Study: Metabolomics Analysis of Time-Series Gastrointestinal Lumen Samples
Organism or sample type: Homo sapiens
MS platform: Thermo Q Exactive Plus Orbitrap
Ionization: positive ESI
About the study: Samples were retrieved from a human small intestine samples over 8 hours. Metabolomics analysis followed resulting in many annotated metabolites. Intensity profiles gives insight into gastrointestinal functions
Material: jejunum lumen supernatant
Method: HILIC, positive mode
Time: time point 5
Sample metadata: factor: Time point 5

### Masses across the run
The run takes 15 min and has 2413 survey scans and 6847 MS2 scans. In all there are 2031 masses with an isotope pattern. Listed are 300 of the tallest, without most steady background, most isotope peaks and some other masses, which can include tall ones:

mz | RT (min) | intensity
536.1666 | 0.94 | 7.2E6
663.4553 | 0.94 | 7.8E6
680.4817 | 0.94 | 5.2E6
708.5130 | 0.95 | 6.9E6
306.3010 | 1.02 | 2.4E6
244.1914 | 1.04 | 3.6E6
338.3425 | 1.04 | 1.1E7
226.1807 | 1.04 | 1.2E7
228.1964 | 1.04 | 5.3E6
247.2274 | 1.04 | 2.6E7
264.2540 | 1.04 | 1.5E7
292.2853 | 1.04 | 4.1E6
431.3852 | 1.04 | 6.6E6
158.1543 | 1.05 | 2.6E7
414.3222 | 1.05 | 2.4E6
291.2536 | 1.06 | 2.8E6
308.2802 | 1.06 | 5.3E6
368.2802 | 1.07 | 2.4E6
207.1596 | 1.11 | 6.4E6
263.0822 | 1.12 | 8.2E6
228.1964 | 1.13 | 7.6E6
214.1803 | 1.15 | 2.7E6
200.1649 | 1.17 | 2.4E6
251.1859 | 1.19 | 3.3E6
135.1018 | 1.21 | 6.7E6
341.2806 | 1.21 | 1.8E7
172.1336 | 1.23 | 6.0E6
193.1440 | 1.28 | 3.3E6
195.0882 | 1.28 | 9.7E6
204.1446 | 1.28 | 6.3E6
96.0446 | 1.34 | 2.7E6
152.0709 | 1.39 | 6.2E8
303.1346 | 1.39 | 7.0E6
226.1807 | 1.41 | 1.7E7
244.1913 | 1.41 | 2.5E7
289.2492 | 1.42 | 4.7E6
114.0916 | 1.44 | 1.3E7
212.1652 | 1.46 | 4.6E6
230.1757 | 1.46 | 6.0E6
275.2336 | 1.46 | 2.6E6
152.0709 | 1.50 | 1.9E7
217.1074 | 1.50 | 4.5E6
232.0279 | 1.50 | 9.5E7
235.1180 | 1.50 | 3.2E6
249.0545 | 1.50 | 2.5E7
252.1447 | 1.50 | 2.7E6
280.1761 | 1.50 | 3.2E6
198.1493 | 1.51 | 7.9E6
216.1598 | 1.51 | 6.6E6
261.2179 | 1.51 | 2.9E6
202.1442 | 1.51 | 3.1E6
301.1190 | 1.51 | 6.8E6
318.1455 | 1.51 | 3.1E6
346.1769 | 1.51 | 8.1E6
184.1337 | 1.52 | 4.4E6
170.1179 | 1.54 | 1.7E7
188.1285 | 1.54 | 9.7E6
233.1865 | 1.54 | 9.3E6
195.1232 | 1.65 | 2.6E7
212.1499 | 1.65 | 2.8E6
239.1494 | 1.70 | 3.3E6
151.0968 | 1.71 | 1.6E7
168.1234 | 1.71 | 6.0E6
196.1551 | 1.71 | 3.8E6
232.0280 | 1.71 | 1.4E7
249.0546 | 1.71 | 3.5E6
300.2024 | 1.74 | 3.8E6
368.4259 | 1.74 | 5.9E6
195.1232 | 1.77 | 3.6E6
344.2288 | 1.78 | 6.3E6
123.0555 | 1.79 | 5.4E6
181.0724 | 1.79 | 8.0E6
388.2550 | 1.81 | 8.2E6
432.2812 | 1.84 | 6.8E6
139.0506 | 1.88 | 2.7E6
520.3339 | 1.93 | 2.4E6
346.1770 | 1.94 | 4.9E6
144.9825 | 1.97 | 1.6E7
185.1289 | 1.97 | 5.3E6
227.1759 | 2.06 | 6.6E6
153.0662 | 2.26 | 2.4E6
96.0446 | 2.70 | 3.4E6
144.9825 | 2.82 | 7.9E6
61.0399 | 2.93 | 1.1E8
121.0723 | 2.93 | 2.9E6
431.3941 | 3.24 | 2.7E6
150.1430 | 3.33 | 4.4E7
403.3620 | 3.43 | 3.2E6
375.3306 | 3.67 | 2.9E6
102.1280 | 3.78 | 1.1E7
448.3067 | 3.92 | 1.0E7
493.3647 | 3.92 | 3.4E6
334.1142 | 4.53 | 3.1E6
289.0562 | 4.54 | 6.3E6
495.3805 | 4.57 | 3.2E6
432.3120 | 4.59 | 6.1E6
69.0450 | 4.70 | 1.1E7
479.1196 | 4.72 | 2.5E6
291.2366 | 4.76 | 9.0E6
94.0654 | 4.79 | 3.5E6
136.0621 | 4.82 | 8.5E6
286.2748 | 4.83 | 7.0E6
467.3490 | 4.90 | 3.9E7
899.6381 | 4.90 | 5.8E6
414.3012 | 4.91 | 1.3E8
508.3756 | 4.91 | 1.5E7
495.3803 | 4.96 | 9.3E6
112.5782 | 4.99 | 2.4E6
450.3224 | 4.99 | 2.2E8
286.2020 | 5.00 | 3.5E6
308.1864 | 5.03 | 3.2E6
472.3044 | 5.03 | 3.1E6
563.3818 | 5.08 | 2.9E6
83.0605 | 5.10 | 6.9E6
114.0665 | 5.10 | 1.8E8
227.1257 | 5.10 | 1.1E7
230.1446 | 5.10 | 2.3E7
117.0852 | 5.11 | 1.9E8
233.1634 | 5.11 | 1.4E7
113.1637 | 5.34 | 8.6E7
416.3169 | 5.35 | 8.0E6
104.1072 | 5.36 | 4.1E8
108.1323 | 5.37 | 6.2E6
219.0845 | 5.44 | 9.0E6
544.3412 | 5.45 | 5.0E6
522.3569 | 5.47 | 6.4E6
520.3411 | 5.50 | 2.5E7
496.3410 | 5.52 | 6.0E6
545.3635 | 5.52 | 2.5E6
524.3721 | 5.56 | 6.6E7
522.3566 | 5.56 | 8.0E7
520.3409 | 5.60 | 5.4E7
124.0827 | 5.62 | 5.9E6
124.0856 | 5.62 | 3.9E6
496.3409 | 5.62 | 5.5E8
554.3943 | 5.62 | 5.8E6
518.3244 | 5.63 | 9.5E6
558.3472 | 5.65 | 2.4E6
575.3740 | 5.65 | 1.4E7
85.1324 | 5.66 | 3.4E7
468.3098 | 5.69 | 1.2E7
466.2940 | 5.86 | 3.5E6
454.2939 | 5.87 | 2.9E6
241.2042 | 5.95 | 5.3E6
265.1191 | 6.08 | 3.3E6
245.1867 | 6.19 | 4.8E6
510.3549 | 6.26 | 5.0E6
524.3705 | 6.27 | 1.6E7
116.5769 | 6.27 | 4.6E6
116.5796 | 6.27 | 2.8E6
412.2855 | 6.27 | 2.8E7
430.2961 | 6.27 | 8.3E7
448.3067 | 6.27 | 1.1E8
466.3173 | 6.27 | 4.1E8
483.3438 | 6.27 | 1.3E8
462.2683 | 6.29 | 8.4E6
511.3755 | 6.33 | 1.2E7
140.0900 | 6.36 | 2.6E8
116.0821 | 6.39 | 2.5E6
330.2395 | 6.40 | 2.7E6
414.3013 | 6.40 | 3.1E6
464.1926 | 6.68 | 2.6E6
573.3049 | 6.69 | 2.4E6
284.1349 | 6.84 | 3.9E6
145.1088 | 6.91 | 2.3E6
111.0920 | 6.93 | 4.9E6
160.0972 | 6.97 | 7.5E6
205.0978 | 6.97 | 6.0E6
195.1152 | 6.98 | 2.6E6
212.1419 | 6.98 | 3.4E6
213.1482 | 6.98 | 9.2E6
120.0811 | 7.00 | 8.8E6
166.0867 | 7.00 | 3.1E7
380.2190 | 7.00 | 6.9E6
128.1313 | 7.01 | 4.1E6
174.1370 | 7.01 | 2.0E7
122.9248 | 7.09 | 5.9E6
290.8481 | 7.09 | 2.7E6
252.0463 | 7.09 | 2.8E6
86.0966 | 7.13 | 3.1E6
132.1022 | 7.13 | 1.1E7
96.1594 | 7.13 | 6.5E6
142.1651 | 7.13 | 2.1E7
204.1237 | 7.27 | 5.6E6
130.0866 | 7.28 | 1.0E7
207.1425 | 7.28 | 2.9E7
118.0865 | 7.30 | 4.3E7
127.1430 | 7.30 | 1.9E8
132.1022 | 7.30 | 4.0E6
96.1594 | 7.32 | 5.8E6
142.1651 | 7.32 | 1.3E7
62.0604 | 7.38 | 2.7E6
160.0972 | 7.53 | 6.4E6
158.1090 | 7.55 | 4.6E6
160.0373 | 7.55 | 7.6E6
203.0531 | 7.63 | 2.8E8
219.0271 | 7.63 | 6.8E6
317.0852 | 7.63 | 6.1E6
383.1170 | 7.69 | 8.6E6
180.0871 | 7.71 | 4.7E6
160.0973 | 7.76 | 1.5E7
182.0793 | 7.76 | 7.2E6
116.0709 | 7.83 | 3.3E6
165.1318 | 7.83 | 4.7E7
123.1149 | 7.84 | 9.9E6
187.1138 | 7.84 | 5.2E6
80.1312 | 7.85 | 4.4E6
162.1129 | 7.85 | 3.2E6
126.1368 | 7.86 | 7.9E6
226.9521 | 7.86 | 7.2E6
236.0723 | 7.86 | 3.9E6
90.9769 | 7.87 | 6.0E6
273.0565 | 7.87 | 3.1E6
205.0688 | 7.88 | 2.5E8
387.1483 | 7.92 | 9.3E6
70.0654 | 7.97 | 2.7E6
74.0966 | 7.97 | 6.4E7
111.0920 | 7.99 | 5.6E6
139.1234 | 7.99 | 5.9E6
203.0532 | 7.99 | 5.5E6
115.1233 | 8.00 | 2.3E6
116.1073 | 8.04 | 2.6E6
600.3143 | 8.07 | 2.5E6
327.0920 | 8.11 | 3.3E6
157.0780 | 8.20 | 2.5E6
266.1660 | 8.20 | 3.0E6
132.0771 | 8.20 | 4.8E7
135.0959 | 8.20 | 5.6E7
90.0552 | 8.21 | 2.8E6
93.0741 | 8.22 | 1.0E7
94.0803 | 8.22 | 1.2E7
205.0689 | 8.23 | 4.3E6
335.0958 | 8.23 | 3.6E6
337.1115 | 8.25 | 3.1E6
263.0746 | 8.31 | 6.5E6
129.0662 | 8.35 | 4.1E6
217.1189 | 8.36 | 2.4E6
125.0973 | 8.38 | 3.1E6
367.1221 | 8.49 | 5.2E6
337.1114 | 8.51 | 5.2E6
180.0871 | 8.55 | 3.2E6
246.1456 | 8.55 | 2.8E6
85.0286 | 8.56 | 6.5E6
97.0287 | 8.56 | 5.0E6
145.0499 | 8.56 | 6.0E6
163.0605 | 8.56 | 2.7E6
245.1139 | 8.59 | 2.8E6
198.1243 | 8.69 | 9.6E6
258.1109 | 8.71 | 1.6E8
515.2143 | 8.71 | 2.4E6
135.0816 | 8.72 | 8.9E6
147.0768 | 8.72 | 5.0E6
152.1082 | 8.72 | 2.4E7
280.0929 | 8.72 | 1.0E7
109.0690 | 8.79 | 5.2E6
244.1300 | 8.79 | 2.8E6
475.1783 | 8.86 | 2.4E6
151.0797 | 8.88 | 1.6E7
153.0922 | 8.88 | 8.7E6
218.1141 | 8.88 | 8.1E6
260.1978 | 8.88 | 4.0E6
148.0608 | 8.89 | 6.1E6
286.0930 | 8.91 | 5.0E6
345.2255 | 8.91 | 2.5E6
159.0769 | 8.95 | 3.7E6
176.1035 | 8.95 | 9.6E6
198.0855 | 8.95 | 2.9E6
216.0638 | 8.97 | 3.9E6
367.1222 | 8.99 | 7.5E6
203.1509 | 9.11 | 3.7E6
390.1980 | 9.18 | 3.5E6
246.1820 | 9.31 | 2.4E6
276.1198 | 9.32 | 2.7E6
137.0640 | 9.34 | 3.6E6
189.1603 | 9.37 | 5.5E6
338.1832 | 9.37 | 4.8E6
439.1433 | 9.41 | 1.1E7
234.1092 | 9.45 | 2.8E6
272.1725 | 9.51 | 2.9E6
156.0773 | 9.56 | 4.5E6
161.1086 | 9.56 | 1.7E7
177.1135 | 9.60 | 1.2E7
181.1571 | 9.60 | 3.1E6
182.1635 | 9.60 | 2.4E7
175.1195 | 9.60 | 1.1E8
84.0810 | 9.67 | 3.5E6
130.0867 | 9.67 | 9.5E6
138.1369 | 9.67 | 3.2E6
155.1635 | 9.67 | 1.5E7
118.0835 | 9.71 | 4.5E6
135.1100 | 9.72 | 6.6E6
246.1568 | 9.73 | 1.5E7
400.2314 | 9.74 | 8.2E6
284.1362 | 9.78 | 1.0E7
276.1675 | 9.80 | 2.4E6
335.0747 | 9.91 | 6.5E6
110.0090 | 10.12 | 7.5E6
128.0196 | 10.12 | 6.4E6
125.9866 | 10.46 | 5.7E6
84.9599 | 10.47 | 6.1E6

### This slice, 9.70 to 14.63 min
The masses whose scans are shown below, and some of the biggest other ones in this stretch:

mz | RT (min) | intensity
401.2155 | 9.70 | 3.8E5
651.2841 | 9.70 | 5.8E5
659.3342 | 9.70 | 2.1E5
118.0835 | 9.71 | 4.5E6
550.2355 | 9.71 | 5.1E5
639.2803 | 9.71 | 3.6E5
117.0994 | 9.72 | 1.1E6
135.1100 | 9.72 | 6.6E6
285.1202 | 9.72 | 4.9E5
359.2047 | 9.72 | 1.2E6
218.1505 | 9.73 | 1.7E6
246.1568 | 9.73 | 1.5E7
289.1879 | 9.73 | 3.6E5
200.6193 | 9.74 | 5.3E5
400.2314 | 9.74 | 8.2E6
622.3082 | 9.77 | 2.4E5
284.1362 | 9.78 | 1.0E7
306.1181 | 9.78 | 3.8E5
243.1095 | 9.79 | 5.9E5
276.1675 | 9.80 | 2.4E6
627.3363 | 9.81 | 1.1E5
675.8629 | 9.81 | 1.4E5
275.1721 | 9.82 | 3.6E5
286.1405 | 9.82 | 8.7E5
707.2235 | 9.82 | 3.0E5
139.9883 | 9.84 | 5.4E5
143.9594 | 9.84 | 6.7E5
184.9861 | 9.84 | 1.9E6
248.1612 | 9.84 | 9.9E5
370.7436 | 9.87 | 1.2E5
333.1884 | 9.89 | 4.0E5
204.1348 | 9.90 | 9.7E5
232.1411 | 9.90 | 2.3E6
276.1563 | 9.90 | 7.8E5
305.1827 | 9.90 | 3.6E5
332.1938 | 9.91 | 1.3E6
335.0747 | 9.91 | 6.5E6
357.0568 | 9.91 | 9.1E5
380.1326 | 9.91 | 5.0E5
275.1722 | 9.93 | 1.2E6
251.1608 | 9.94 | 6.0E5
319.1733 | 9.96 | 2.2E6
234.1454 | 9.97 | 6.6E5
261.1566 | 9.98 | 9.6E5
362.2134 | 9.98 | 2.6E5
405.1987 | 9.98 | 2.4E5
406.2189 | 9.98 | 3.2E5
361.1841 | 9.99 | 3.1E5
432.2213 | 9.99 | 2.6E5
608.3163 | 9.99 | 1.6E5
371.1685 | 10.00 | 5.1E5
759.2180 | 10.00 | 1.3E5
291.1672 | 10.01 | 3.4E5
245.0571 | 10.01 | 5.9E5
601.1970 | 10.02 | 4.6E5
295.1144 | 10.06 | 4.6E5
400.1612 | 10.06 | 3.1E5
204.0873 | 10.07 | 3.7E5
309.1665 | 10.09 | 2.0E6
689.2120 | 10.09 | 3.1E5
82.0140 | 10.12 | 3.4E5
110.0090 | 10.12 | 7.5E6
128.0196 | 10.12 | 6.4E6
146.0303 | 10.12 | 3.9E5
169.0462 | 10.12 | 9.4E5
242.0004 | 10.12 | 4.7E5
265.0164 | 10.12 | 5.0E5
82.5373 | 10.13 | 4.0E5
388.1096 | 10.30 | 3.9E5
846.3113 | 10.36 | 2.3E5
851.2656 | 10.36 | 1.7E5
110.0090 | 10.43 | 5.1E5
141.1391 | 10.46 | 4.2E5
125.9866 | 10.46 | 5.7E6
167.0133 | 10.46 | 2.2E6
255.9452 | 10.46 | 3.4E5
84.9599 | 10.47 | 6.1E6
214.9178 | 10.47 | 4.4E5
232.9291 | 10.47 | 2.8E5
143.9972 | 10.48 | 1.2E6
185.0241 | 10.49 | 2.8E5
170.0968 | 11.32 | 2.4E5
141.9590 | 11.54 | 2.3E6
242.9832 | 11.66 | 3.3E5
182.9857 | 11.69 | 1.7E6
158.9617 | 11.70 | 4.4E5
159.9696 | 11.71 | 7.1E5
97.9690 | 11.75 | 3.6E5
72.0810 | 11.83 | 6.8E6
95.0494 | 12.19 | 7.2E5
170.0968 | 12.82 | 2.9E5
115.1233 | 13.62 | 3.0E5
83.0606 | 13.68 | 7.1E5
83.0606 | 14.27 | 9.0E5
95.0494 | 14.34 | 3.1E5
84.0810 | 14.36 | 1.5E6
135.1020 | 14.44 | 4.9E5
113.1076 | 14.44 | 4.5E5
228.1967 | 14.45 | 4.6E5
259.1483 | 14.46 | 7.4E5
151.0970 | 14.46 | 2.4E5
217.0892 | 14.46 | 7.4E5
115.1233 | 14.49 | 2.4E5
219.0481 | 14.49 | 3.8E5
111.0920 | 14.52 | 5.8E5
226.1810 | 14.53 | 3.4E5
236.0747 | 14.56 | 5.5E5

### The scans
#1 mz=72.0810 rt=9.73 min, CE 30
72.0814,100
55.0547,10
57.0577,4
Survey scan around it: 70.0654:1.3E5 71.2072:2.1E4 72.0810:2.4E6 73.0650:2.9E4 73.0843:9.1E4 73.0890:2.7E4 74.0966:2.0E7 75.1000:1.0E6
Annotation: Ion C4H10N+, likely [M+H]+ of C4H9N; structure open.
Structure candidates, most likely first: Pyrrolidine, C1CCNC1 as [M+H]+, p=0.25; 1-amino-2-methylpropan-2-ol, CC(C)(O)CN as [M+H-H2O]+, p=0.05; not listed, p=0.70
Peak formulas, by exact mass: 55.0547: C4H7+; 72.0814: precursor

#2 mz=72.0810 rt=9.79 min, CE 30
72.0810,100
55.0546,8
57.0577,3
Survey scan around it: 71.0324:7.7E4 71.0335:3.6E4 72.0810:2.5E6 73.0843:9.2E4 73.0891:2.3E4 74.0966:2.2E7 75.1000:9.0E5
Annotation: Ion C4H10N+, likely [M+H]+ of C4H9N; structure open.
Structure candidates, most likely first: Pyrrolidine, C1CCNC1 as [M+H]+, p=0.25; 1-amino-2-methylpropan-2-ol, CC(C)(O)CN as [M+H-H2O]+, p=0.05; not listed, p=0.70
Peak formulas, by exact mass: 55.0546: C4H7+; 72.0810: precursor

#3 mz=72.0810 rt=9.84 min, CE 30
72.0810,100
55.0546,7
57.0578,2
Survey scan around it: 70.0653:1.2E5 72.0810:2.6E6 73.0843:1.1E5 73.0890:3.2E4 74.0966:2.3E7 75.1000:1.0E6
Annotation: Composition C4H10N+; not identified further.
Peak formulas, by exact mass: 55.0546: C4H7+; 72.0810: precursor

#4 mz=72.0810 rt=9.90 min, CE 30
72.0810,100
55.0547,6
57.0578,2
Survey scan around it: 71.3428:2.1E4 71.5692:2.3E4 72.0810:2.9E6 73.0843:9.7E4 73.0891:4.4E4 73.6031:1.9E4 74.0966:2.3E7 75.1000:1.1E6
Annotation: Composition C4H10N+; not identified further.
Peak formulas, by exact mass: 55.0547: C4H7+; 72.0810: precursor

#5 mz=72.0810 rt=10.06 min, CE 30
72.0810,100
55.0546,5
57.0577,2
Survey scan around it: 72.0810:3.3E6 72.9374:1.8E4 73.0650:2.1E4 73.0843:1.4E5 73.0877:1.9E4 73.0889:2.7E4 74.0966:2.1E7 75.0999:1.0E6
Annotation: Composition C4H10N+; not identified further.
Peak formulas, by exact mass: 55.0546: C4H7+; 72.0810: precursor

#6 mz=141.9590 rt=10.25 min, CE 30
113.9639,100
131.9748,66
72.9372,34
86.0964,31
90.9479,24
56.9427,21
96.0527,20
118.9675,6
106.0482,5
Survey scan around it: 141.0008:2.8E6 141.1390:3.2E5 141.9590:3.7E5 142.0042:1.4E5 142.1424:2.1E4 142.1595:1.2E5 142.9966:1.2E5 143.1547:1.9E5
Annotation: Reads as inorganic or metal-containing ion.

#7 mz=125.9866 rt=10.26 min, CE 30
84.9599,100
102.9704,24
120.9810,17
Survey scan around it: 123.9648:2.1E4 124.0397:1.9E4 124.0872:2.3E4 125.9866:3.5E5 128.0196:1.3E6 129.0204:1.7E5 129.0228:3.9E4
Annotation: Reads as calcium adduct ion (CaC3H4NO2+).

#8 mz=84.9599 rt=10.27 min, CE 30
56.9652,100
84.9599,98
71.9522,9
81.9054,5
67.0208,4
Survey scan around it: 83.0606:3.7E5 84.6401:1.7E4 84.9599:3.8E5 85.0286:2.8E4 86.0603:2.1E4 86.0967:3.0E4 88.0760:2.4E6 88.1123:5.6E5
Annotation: Reads as inorganic or metal-containing ion. A better scan would help confirm this.

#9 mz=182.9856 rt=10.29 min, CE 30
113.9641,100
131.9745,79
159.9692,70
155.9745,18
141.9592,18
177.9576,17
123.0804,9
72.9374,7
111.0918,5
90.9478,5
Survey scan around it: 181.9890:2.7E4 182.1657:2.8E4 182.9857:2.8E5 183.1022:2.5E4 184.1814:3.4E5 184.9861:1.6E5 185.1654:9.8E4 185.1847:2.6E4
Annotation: Reads as inorganic or metal-containing ion.

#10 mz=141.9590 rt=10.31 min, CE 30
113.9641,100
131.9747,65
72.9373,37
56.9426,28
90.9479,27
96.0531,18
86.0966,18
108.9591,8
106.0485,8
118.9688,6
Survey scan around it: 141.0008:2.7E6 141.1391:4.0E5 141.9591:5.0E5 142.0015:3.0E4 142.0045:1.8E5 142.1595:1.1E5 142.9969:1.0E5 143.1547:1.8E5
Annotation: Reads as inorganic or metal-containing ion.

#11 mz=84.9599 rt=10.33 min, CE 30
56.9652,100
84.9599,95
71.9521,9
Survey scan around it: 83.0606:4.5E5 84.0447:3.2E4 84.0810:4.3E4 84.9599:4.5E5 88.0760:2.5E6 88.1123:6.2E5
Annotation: Reads as inorganic or metal-containing ion. A better scan would help confirm this.

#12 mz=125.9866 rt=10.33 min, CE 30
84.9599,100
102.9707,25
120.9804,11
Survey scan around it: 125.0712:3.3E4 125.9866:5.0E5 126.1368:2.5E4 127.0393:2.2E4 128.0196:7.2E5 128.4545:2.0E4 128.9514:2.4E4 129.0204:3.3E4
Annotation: Reads as calcium adduct ion (CaC3H4NO2+).

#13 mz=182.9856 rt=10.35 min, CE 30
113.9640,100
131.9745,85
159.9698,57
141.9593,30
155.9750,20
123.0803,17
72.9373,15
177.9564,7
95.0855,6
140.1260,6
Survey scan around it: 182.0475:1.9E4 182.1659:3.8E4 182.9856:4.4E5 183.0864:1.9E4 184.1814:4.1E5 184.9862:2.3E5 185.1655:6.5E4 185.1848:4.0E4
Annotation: Reads as inorganic or metal-containing ion.

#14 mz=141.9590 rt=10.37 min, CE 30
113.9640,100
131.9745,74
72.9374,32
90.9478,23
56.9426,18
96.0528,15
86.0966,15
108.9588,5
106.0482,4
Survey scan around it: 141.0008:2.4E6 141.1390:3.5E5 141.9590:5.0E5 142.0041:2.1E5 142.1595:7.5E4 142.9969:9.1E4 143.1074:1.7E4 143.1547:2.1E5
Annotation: Reads as inorganic or metal-containing ion.

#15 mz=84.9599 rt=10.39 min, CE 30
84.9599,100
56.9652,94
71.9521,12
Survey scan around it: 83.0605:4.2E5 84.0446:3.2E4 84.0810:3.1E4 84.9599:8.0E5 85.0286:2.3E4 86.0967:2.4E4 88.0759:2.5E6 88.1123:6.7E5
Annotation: Reads as inorganic or metal-containing ion. A better scan would help confirm this.

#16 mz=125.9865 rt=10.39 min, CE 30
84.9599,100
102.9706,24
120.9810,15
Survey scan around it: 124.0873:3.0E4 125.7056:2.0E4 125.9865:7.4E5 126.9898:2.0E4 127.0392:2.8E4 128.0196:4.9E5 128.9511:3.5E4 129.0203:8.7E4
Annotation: Reads as calcium adduct ion (CaC3H4NO2+).

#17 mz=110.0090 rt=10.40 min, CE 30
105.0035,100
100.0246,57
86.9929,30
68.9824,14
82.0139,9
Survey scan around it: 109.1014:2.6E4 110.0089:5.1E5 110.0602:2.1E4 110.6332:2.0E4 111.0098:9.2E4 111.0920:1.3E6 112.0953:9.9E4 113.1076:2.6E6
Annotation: Reads as magnesium adduct ion (MgC3H4NO2+).

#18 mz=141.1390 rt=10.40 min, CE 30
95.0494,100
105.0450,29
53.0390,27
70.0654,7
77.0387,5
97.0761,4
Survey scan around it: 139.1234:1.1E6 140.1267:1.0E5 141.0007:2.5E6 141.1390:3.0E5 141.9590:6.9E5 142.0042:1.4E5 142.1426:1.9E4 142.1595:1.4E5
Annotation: Ion C8H17N2+, likely [M+H]+ of C8H16N2; structure open. Some main peaks are unassigned, so the spectrum may be mixed. The spectrum may be mixed.

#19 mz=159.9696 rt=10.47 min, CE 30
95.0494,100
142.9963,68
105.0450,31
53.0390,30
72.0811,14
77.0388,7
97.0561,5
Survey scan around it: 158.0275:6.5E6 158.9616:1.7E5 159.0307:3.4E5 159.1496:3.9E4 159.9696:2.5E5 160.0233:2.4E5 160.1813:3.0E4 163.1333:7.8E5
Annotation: No confident formula. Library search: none. The spectrum may be mixed.

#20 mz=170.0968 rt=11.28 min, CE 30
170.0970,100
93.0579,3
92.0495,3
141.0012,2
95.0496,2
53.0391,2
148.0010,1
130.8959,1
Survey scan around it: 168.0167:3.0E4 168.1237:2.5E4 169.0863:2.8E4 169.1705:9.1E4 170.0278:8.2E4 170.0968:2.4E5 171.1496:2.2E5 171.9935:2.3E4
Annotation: Composition C12H12N+; not identified further. Class: Benzene and substituted derivatives.
Peak formulas, by exact mass: 53.0391: C4H5+; 92.0495: C6H6N+; 93.0579: C6H7N+•; 170.0970: precursor

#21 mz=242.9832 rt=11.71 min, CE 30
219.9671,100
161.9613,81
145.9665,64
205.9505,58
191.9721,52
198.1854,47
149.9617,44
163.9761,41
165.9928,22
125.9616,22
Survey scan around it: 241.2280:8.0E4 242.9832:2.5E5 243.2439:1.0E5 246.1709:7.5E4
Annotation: Reads as inorganic or metal-containing ion.

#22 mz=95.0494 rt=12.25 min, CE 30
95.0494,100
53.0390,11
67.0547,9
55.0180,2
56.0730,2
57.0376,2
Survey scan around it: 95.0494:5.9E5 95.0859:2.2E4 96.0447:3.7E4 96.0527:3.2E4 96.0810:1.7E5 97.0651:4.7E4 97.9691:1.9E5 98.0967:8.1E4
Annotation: Composition C6H7O+; not identified further.
Structure candidates for C6H6O [M+H]+, most likely first: bicyclo[2.1.1]hex-2-en-5-one, O=C1C2C=CC1C2, p=0.06; 2-propa-1,2-dienylcyclopropan-1-one, C=C=CC1CC1=O, p=0.04; 1-ethynylcyclopropane-1-carbaldehyde, C#CC1(C=O)CC1, p=0.03; not listed, p=0.87
Peak formulas, by exact mass: 53.0390: C4H5+; 55.0180: C3H3O+; 67.0547: C5H7+; 95.0494: precursor

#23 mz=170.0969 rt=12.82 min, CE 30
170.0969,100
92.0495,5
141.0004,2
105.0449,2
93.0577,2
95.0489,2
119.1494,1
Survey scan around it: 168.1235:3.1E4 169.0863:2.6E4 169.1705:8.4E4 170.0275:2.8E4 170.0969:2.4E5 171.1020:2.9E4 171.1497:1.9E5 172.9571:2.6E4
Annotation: Composition C12H12N+; not identified further. Class: Benzene and substituted derivatives.
Peak formulas, by exact mass: 92.0495: C6H6N+; 93.0577: C6H7N+•; 170.0969: precursor

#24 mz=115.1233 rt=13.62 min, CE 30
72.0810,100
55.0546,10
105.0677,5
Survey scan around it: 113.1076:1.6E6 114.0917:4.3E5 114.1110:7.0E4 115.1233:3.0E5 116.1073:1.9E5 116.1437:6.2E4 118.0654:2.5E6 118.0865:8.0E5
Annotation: Composition C6H15N2+; not identified further.
Peak formulas, by exact mass: 55.0546: C4H7+; 72.0810: C4H10N+

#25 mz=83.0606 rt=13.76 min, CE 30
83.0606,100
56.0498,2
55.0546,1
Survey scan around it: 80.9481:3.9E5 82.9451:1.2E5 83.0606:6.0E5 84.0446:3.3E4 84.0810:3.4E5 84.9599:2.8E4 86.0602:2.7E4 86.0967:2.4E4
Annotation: Ion C4H7N2+, likely [M+H]+ of C4H6N2; structure open.
Structure candidates for C4H6N2 [M+H]+, most likely first: Fomepizole, Cc1cn[nH]c1, p=0.35; 4-methylimidazole, Cc1cnc[nH]1, p=0.05; N-methylpyrazole, Cn1cccn1, p=0.04; 5-methyl-1H-pyrazole, Cc1ccn[nH]1, p=0.03; 1-Methylimidazole, Cn1ccnc1, p=0.03; not listed, p=0.50
Peak formulas, by exact mass: 56.0498: C3H6N+; 83.0606: precursor

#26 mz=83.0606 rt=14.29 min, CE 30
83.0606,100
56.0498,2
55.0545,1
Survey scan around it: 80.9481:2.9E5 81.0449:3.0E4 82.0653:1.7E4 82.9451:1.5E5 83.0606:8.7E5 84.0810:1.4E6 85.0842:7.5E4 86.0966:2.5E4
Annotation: Ion C4H7N2+, likely [M+H]+ of C4H6N2; structure open.
Structure candidates for C4H6N2 [M+H]+, most likely first: Fomepizole, Cc1cn[nH]c1, p=0.35; 4-methylimidazole, Cc1cnc[nH]1, p=0.05; N-methylpyrazole, Cn1cccn1, p=0.04; 5-methyl-1H-pyrazole, Cc1ccn[nH]1, p=0.03; 1-Methylimidazole, Cn1ccnc1, p=0.03; not listed, p=0.50
Peak formulas, by exact mass: 56.0498: C3H6N+; 83.0606: precursor

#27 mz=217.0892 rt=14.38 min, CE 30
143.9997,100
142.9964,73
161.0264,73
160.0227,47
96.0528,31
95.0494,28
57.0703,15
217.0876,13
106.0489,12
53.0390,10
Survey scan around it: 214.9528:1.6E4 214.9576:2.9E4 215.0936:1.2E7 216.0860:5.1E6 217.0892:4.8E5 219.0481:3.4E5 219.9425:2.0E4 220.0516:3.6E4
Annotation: Reads as magnesium adduct ion (MgC4H16N3O4Na+).

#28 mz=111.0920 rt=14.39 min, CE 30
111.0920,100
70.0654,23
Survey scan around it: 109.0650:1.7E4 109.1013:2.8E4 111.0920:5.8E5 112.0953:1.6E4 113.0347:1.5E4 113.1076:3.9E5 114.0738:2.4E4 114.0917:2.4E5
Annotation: Best ion formula, uncertain: C6H11N2+.
Peak formulas, by exact mass: 70.0654: C4H8N+; 111.0920: precursor

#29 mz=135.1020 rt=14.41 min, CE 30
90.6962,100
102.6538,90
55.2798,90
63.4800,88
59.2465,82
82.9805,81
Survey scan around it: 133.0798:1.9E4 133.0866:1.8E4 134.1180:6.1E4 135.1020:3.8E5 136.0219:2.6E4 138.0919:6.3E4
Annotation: Composition C6H15O3+; not identified further. A better scan would help confirm this. Some main peaks are unassigned, so the spectrum may be mixed.

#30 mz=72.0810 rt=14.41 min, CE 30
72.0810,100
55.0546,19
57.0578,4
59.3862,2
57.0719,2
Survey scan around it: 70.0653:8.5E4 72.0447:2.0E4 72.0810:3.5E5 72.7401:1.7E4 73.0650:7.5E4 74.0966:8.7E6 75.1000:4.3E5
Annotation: Composition C4H10N+; not identified further.
Peak formulas, by exact mass: 55.0546: C4H7+; 72.0810: precursor

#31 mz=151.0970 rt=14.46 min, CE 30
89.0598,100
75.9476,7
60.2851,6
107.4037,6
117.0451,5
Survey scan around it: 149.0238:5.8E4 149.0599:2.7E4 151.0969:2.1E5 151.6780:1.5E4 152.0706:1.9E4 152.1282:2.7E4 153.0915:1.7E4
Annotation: Ion C6H15O4+, likely [M+H]+ of C6H14O4; structure open.
Structure candidates for C6H14O4 [M+H]+, most likely first: Triethylene glycol, OCCOCCOCCO, p=0.41; not listed, p=0.59
Peak formulas, by exact mass: 89.0598: C4H9O2+

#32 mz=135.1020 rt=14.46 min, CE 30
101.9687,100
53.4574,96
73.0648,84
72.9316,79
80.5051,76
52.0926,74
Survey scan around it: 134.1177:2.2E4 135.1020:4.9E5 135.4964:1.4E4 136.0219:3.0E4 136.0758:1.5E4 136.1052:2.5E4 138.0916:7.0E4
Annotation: Ion C6H15O3+, likely [M+H]+ of C6H14O3; structure open. Some main peaks are unassigned, so the spectrum may be mixed.

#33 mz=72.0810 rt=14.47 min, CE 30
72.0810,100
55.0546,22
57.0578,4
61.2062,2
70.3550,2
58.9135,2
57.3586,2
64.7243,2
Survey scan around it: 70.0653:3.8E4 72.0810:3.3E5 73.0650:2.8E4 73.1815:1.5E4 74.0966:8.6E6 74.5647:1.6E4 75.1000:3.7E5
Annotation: Composition C4H10N+; not identified further.
Peak formulas, by exact mass: 55.0546: C4H7+; 72.0810: precursor

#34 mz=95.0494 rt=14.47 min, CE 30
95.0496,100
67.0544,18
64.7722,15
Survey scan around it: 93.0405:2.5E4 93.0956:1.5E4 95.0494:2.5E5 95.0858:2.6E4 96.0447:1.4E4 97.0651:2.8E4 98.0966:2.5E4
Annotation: [M+H]+ of C6H6O; best candidate, uncertain: Phenol, Oc1ccccc1. A better scan would help confirm this.
Structure candidates for C6H6O [M+H]+, most likely first: Phenol, Oc1ccccc1, p=0.64; bicyclo[2.2.0]hex-5-en-2-one, O=C1CC2C=CC12, p=0.03; not listed, p=0.33
Peak formulas, by exact mass: 67.0544: C5H7+; 95.0496: precursor

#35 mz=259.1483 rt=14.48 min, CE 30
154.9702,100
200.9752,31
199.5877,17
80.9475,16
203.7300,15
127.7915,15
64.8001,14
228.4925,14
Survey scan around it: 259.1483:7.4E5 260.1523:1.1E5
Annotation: Reads as inorganic or metal-containing ion.

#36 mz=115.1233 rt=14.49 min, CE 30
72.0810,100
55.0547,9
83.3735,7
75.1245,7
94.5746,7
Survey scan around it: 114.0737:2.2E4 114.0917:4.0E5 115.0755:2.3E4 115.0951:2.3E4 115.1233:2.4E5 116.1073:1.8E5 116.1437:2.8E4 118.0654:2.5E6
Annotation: Ion C6H15N2+, likely [M+H]+ of C6H14N2; structure open.
Peak formulas, by exact mass: 55.0547: C4H7+; 72.0810: C4H10N+

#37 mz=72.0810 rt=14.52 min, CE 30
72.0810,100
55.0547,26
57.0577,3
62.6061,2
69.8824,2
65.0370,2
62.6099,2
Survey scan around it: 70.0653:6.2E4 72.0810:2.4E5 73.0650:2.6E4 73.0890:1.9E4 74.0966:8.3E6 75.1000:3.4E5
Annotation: Composition C4H10N+; not identified further.
Peak formulas, by exact mass: 55.0547: C4H7+; 72.0810: precursor

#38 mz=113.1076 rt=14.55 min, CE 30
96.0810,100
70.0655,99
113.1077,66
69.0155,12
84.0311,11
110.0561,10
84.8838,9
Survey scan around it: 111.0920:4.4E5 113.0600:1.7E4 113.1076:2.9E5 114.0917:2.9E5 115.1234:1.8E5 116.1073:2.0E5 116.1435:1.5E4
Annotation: Ion C6H13N2+, likely [M+H]+ of C6H12N2; structure open.
Peak formulas, by exact mass: 70.0655: C4H8N+; 96.0810: C6H10N+; 113.1077: precursor

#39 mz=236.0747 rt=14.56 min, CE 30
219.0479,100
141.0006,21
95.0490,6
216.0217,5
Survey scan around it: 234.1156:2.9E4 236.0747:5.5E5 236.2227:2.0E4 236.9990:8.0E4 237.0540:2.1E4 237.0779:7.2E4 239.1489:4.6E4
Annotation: [M+NH4]+ of C12H10O2S: Diphenylsulfone, O=S(=O)(c1ccccc1)c1ccccc1. Class: Benzene and substituted derivatives.
Structure candidates for C12H10O2S [M+NH4]+, most likely first: Diphenylsulfone, O=S(=O)(c1ccccc1)c1ccccc1, p=0.95; not listed, p=0.05
Peak formulas, by exact mass: 95.0490: C6H7O+; 141.0006: C6H5O2S+ (piece *S(=O)(=O)c1ccccc1); 219.0479: C12H11O2S+

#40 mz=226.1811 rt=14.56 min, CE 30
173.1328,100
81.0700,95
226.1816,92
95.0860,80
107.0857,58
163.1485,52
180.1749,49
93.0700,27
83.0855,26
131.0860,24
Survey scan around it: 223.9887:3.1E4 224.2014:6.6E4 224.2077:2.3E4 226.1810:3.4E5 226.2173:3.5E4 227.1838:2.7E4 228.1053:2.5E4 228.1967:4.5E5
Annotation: Composition C13H24NO2+; not identified further.
Peak formulas, by exact mass: 81.0700: C6H9+; 83.0855: C6H11+; 93.0700: C7H9+; 95.0860: C7H11+; 107.0857: C8H11+; 131.0860: C10H11+; 163.1485: C12H19+; 173.1328: C13H17+; 180.1749: C12H22N+; 226.1816: precursor

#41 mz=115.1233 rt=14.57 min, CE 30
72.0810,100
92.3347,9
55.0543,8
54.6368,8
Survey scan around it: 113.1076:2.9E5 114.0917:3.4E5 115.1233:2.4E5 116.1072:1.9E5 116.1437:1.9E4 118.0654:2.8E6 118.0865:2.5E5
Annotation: Ion C6H15N2+, likely [M+H]+ of C6H14N2; structure open.
Peak formulas, by exact mass: 55.0543: C4H7+; 72.0810: C4H10N+

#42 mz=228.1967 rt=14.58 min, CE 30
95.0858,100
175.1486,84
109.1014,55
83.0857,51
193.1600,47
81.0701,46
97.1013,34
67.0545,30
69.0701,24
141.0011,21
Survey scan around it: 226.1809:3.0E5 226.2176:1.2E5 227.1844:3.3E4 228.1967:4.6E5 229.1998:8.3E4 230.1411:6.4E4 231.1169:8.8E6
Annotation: Composition C13H26NO2+; not identified further.
Peak formulas, by exact mass: 67.0545: C5H7+; 69.0701: C5H9+; 81.0701: C6H9+; 83.0857: C6H11+; 95.0858: C7H11+; 97.1013: C7H13+; 109.1014: C8H13+; 175.1486: C13H19+; 193.1600: C13H21O+

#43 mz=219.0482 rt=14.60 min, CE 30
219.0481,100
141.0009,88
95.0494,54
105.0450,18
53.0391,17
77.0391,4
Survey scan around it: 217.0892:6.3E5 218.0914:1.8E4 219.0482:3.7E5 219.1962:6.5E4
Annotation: Composition C12H11O2S+; not identified further. Class: Benzene and substituted derivatives.
Peak formulas, by exact mass: 53.0391: C4H5+; 77.0391: C6H5+; 95.0494: C6H7O+; 141.0009: C6H5O2S+; 219.0481: precursor

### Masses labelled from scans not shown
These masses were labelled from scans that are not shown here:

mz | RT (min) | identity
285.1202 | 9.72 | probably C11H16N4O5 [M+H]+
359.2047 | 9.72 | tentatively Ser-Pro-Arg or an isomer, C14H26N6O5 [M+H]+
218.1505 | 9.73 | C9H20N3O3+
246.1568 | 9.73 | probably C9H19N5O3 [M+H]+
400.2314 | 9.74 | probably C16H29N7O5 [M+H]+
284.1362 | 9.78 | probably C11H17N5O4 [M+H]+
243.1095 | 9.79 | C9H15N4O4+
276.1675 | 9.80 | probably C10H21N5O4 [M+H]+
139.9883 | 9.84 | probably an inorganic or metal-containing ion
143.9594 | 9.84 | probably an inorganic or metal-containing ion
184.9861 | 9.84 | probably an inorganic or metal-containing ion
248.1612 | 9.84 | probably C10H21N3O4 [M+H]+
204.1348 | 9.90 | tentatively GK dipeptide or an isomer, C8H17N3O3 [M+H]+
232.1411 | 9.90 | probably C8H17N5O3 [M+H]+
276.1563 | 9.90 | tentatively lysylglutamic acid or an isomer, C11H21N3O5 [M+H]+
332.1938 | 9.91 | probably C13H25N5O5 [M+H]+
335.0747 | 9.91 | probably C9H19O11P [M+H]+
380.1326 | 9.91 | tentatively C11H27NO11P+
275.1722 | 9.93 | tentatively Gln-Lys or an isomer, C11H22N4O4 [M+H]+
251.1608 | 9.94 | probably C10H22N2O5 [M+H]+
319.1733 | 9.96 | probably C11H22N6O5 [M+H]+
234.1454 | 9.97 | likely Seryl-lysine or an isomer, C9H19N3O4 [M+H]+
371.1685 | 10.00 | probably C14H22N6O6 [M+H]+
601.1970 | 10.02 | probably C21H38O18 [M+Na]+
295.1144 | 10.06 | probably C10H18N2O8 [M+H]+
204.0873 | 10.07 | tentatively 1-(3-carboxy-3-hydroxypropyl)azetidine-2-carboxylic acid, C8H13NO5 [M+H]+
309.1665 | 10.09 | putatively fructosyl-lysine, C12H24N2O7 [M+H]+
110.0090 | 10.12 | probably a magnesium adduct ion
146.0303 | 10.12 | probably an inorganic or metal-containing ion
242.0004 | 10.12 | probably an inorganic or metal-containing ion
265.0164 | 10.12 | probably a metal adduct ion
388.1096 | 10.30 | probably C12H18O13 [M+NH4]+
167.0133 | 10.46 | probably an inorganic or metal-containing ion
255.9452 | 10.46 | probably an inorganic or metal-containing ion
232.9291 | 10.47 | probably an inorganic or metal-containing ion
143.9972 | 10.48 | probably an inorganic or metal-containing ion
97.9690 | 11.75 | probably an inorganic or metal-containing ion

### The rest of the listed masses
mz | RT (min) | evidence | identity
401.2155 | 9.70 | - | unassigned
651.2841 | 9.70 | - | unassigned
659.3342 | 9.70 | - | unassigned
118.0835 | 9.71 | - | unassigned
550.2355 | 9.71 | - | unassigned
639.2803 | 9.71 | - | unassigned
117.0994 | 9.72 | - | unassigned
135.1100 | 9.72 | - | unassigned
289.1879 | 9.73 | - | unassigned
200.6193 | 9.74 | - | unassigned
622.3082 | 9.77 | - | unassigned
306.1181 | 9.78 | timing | probably [M+Na]+ of the molecule that gives 284.1362 (C11H17N5O4)
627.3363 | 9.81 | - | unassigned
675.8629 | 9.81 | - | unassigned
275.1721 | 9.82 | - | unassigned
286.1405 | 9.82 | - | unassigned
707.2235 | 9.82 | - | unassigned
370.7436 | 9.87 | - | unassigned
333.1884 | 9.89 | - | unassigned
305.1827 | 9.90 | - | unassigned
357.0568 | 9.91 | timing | probably [M+Na]+ of the molecule that gives 335.0747 (C9H19O11P)
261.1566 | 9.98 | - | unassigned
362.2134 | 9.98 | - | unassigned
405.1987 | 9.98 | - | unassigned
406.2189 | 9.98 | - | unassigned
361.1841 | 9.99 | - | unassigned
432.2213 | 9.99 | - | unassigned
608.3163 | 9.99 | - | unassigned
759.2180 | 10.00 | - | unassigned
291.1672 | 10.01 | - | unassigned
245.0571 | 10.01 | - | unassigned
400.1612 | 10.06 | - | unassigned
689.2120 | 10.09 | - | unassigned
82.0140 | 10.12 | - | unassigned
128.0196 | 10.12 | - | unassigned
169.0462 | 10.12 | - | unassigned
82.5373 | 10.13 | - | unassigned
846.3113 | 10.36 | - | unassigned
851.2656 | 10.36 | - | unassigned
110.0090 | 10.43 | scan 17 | probably a magnesium adduct ion
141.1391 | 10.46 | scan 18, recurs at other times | probably C8H16N2 [M+H]+ (the spectrum may be mixed) (perhaps background, or a peak's tail)
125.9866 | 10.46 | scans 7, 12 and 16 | probably a calcium adduct ion
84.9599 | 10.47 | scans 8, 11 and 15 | probably an inorganic or metal-containing ion
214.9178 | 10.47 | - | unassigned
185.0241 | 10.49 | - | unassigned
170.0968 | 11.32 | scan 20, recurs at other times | C12H12N+ (perhaps background, or a peak's tail)
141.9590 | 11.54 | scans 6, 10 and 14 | probably an inorganic or metal-containing ion
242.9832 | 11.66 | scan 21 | probably an inorganic or metal-containing ion
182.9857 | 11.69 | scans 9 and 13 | probably an inorganic or metal-containing ion
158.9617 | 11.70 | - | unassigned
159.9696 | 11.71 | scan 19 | unassigned
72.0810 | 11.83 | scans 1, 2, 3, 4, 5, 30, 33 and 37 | probably C4H9N [M+H]+
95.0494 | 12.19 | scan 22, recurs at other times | C6H7O+ (perhaps background, or a peak's tail)
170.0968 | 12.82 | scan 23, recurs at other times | C12H12N+ (perhaps background, or a peak's tail)
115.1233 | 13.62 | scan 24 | C6H15N2+
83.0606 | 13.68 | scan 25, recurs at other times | probably C4H6N2 [M+H]+ (perhaps background, or a peak's tail)
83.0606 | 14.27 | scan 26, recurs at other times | probably C4H6N2 [M+H]+ (perhaps background, or a peak's tail)
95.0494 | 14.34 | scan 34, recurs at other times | tentatively Phenol, C6H6O [M+H]+ (perhaps background, or a peak's tail)
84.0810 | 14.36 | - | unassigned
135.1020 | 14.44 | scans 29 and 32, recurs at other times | probably C6H14O3 [M+H]+ (the spectrum may be mixed) (perhaps background, or a peak's tail)
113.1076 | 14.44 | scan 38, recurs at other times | probably C6H12N2 [M+H]+ (perhaps background, or a peak's tail)
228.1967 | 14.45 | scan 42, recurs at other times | C13H26NO2+ (perhaps background, or a peak's tail)
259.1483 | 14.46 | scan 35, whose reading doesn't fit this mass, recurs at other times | unassigned (perhaps background, or a peak's tail)
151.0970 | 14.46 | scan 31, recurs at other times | probably C6H14O4 [M+H]+ (perhaps background, or a peak's tail)
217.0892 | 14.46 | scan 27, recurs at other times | probably a magnesium adduct ion (perhaps background, or a peak's tail)
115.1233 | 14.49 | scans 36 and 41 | probably C6H14N2 [M+H]+
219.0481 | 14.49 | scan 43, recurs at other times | C12H11O2S+ (perhaps background, or a peak's tail)
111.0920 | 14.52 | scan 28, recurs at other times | tentatively C6H11N2+ (perhaps background, or a peak's tail)
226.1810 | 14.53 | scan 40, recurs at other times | C13H24NO2+ (perhaps background, or a peak's tail)
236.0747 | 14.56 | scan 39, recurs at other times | Diphenylsulfone, C12H10O2S [M+NH4]+, usually a lab contaminant (perhaps background, or a peak's tail)

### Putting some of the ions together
- At 9.78 min, 2 masses probably come from one molecule, C11H17N5O4: 284.1362 [M+H]+ and 306.1181 [M+Na]+.
- At 9.91 min, 2 masses probably come from one molecule, C9H19O11P: 335.0747 [M+H]+ and 357.0568 [M+Na]+.